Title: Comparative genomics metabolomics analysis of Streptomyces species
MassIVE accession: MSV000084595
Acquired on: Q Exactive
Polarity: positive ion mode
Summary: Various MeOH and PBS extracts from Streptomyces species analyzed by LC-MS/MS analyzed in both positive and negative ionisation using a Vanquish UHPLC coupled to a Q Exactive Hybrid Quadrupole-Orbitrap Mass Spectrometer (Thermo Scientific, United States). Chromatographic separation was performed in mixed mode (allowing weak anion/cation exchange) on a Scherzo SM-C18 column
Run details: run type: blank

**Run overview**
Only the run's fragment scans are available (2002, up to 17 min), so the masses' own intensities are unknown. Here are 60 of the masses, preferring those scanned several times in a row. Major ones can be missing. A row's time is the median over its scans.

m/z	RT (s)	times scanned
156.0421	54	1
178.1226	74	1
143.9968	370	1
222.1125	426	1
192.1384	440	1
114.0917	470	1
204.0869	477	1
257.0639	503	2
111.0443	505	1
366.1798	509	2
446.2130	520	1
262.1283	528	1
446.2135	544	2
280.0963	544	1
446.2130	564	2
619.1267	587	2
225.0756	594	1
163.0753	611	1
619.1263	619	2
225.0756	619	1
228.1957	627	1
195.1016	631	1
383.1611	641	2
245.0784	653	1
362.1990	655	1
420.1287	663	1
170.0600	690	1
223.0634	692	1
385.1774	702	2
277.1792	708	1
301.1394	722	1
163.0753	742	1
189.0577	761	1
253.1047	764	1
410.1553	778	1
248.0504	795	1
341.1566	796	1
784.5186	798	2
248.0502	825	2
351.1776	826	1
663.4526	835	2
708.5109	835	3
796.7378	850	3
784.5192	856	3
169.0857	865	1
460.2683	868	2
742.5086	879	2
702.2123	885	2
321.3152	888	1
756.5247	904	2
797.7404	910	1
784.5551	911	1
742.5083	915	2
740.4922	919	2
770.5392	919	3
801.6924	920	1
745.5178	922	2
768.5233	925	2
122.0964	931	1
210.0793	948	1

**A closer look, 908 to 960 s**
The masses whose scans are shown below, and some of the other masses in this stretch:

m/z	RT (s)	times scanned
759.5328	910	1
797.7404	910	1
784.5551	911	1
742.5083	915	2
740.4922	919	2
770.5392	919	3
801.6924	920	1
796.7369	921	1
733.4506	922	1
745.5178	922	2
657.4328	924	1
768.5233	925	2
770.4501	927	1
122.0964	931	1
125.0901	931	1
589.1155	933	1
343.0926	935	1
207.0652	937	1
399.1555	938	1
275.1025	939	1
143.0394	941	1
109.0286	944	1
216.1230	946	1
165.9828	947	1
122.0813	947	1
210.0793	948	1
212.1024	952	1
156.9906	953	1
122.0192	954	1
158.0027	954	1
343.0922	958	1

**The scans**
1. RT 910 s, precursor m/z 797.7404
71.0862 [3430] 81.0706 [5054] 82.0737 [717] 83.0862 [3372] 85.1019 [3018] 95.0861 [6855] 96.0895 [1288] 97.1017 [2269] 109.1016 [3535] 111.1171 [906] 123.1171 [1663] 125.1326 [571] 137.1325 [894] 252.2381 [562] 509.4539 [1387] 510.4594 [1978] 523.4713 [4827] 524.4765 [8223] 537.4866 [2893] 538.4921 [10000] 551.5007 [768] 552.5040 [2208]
By mass alone: 137.1325 C10H17+, 125.1326 C9H17+, 123.1171 C9H15+, 111.1171 C8H15+, 109.1016 C8H13+, 97.1017 C7H13+, 95.0861 C7H11+, 85.1019 C6H13+, 83.0862 C6H11+, 81.0706 C6H9+, 71.0862 C5H11+.

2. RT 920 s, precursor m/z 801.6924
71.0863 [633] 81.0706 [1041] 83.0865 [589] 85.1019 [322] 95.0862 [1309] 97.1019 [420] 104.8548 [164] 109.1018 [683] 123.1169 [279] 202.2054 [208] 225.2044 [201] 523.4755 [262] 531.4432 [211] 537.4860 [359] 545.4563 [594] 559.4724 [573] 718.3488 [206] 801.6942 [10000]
Best ion formula, uncertain: C49H94NaO6+.
Peak assignments:
71.0863: C5H11+
81.0706: C6H9+
83.0865: C6H11+
85.1019: C6H13+
95.0862: C7H11+
97.1019: C7H13+
109.1018: C8H13+
123.1169: C9H15+
537.4860: C32H66NaO4+
545.4563: C33H62NaO4+
559.4724: C34H64NaO4+
801.6942: precursor

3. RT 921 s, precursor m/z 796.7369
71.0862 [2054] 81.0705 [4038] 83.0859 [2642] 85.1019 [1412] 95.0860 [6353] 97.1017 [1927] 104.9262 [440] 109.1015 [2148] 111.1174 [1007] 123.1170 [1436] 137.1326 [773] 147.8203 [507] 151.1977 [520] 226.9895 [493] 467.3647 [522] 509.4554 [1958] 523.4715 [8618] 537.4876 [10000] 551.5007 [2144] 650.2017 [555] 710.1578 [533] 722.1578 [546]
Lipid: TG 46:0 (C49H94O6, [M+NH4]+).
Peak assignments:
71.0862: C5H11+
81.0705: C6H9+
83.0859: C6H11+
85.1019: C6H13+
95.0860: C7H11+
97.1017: C7H13+
109.1015: C8H13+
111.1174: C8H15+
123.1170: C9H15+
137.1326: C10H17+
523.4715: C33H63O4+
537.4876: C34H65O4+

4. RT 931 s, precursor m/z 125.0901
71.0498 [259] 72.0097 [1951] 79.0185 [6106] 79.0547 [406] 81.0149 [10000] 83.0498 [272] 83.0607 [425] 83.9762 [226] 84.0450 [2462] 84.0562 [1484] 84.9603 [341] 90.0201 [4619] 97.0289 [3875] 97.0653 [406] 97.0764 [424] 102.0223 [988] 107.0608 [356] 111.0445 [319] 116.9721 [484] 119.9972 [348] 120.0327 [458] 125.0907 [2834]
No annotation.

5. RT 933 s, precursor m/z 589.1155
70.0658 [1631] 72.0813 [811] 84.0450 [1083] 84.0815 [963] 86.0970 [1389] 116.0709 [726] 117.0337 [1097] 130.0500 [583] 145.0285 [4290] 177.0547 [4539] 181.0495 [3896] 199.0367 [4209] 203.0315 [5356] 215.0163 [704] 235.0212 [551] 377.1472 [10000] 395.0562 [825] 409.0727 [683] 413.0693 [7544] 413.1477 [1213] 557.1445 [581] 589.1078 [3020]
By mass alone: 130.0500 C5H8NO3+, 116.0709 C5H10NO2+, 86.0970 C5H12N+, 84.0815 C5H10N+, 84.0450 C4H6NO+, 72.0813 C4H10N+, 70.0658 C4H8N+. Possible markers: 70.0658 (proline immonium).

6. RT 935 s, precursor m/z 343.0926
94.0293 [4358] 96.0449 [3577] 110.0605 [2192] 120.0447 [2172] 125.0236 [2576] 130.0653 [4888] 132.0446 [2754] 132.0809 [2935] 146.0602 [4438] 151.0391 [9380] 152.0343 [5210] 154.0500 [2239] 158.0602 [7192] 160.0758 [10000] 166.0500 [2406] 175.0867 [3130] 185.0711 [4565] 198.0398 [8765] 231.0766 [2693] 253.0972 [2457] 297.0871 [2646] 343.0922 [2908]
Ion C17H15N2O6+, likely [M+H]+ of C17H14N2O6; structure open. Confidence 0.82.
Peak assignments:
94.0293: C5H4NO+
96.0449: C5H6NO+
110.0605: C6H8NO+
120.0447: C7H6NO+
125.0236: C6H5O3+
130.0653: C9H8N+
132.0446: C8H6NO+
132.0809: C9H10N+
146.0602: C9H8NO+
151.0391: C8H7O3+
152.0343: C7H6NO3+
154.0500: C7H8NO3+
158.0602: C10H8NO+
160.0758: C10H10NO+
166.0500: C8H8NO3+
175.0867: C10H11N2O+
185.0711: C11H9N2O+
198.0398: C8H8NO5+
231.0766: C12H11N2O3+
253.0972: C15H13N2O2+
297.0871: C16H13N2O4+
343.0922: precursor

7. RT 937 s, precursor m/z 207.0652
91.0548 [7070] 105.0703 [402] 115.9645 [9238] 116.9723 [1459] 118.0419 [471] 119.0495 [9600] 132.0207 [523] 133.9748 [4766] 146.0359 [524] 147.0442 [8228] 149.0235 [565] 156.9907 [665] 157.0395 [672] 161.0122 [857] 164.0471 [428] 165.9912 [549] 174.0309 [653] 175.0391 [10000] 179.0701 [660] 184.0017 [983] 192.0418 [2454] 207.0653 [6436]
[M+H-H2O]+ of C11H12O5; probably Sinapic acid, COc1cc(C=CC(=O)O)cc(OC)c1O or a near isomer. Confidence 0.85.
Peak assignments:
91.0548: C7H7+
105.0703: C8H9+
119.0495: C8H7O+
147.0442: C9H7O2+
149.0235: C8H5O3+
175.0391: C10H7O3+
179.0701: C10H11O3+
192.0418: C10H8O4+•
207.0653: precursor
Possible structures for C11H12O5 [M+H-H2O]+ (probability):
Sinapic acid, COc1cc(C=CC(=O)O)cc(OC)c1O 29%
not listed 71%

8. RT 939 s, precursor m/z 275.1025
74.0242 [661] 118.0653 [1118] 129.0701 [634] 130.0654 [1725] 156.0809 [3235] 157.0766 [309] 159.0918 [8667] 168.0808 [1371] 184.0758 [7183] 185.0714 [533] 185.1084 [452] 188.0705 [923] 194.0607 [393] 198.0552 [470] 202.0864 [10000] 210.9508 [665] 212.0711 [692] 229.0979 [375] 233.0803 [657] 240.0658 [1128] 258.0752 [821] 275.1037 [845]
Ion C14H15N2O4+; neutral C14H14N2O4, RDBE 9; structure open.
Peak assignments:
74.0242: C2H4NO2+
118.0653: C8H8N+
129.0701: C10H9+
130.0654: C9H8N+
156.0809: C11H10N+
159.0918: C10H11N2+
168.0808: C12H10N+
184.0758: C12H10NO+
185.0714: C11H9N2O+
185.1084: C12H13N2+
188.0705: C11H10NO2+
198.0552: C12H8NO2+
202.0864: C12H12NO2+
212.0711: C13H10NO2+
233.0803: C13H13O4+
240.0658: C14H10NO3+
275.1037: precursor

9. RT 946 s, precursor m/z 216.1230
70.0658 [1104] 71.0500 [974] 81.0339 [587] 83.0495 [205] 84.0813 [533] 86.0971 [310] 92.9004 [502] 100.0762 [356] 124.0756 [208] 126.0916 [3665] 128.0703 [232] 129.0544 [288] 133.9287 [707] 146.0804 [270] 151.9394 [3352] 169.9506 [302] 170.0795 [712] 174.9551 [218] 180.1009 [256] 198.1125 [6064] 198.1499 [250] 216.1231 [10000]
Best ion formula, uncertain: C10H18NO4+. Confidence 0.77.
Peak assignments:
70.0658: C4H8N+
71.0500: C4H7O+
81.0339: C5H5O+
84.0813: C5H10N+
86.0971: C5H12N+
100.0762: C5H10NO+
126.0916: C7H12NO+
129.0544: C6H9O3+
198.1125: C10H16NO3+
216.1231: precursor

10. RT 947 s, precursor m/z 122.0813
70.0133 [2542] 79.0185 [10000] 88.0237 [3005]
Best ion formula, uncertain: C4H12NO3+. Much of the strong signal is not assigned to this ion.

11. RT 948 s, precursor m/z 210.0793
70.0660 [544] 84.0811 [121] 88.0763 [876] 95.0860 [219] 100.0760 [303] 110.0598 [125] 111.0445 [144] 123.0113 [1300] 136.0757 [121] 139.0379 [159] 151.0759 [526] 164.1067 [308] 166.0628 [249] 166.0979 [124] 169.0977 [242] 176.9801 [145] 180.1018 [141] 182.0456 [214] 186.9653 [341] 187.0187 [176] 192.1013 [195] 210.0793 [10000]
Best structure, with high confidence: 3[N-Morpholino]propane sulfonic acid, O=S(=O)(O)CCCN1CCOCC1 (C7H15NO4S, [M+H]+). Confidence 0.94. Likely class: Oxazinanes.
Peak assignments:
70.0660: C4H8N+
84.0811: C5H10N+
88.0763: C4H10NO+
95.0860: C7H11+
100.0760: C5H10NO+ methylene-morpholinium
110.0598: C6H8NO+
111.0445: C6H7O2+
123.0113: C3H7O3S+
210.0793: precursor
Possible structures for C7H15NO4S [M+H]+ (probability):
3[N-Morpholino]propane sulfonic acid, O=S(=O)(O)CCCN1CCOCC1 94%
not listed 6%

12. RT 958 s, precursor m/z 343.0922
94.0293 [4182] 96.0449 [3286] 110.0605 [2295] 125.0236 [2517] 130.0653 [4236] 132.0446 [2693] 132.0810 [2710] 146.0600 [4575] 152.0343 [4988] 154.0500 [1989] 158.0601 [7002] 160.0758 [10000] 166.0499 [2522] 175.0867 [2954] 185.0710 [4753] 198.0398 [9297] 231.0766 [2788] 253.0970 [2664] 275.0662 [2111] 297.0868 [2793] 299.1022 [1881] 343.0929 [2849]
Ion C17H15N2O6+, likely [M+H]+ of C17H14N2O6; structure open. Confidence 0.82.
Peak assignments:
94.0293: C5H4NO+
96.0449: C5H6NO+
110.0605: C6H8NO+
125.0236: C6H5O3+
130.0653: C9H8N+
132.0446: C8H6NO+
132.0810: C9H10N+
146.0600: C9H8NO+
152.0343: C7H6NO3+
154.0500: C7H8NO3+
158.0601: C10H8NO+
160.0758: C10H10NO+
166.0499: C8H8NO3+
175.0867: C10H11N2O+
185.0710: C11H9N2O+
198.0398: C8H8NO5+
231.0766: C12H11N2O3+
253.0970: C15H13N2O2+
275.0662: C13H11N2O5+
297.0868: C16H13N2O4+
299.1022: C16H15N2O4+
343.0929: precursor

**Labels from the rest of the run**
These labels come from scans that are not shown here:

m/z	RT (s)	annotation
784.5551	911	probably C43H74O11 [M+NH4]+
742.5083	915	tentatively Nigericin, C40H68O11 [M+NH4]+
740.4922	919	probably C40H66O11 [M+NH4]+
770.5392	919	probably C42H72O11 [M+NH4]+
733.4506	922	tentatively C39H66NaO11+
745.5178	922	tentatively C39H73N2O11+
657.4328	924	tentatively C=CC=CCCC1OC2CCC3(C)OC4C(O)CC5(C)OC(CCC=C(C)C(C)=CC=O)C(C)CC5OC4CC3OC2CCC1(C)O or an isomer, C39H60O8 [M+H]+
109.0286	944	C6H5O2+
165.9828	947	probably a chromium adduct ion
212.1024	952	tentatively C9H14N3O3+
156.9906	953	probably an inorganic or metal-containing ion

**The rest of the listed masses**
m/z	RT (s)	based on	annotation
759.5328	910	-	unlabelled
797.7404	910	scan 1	unlabelled
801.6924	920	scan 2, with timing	probably [M+Na]+ of the molecule that gives 796.7369 (TG 46:0)
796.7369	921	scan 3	TG 46:0, C49H94O6 [M+NH4]+
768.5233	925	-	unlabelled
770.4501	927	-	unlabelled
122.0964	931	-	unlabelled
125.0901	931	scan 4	unlabelled
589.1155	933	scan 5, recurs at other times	unlabelled (perhaps background, or a peak's tail)
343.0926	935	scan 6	probably C17H14N2O6 [M+H]+
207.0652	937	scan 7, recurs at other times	likely Sinapic acid or an isomer, C11H12O5 [M+H-H2O]+ (perhaps background, or a peak's tail)
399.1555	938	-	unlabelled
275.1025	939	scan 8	C14H15N2O4+
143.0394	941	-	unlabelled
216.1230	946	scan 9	tentatively C10H18NO4+
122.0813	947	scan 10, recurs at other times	tentatively C4H12NO3+ (the spectrum may be mixed) (perhaps background, or a peak's tail)
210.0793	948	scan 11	3[N-Morpholino]propane sulfonic acid, C7H15NO4S [M+H]+, usually a lab contaminant
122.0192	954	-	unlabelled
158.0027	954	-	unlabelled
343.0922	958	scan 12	probably C17H14N2O6 [M+H]+

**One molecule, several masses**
- At 921 s, 2 masses probably come from one molecule, TG 46:0 (C49H94O6): 796.7369 [M+NH4]+ and 801.6924 [M+Na]+.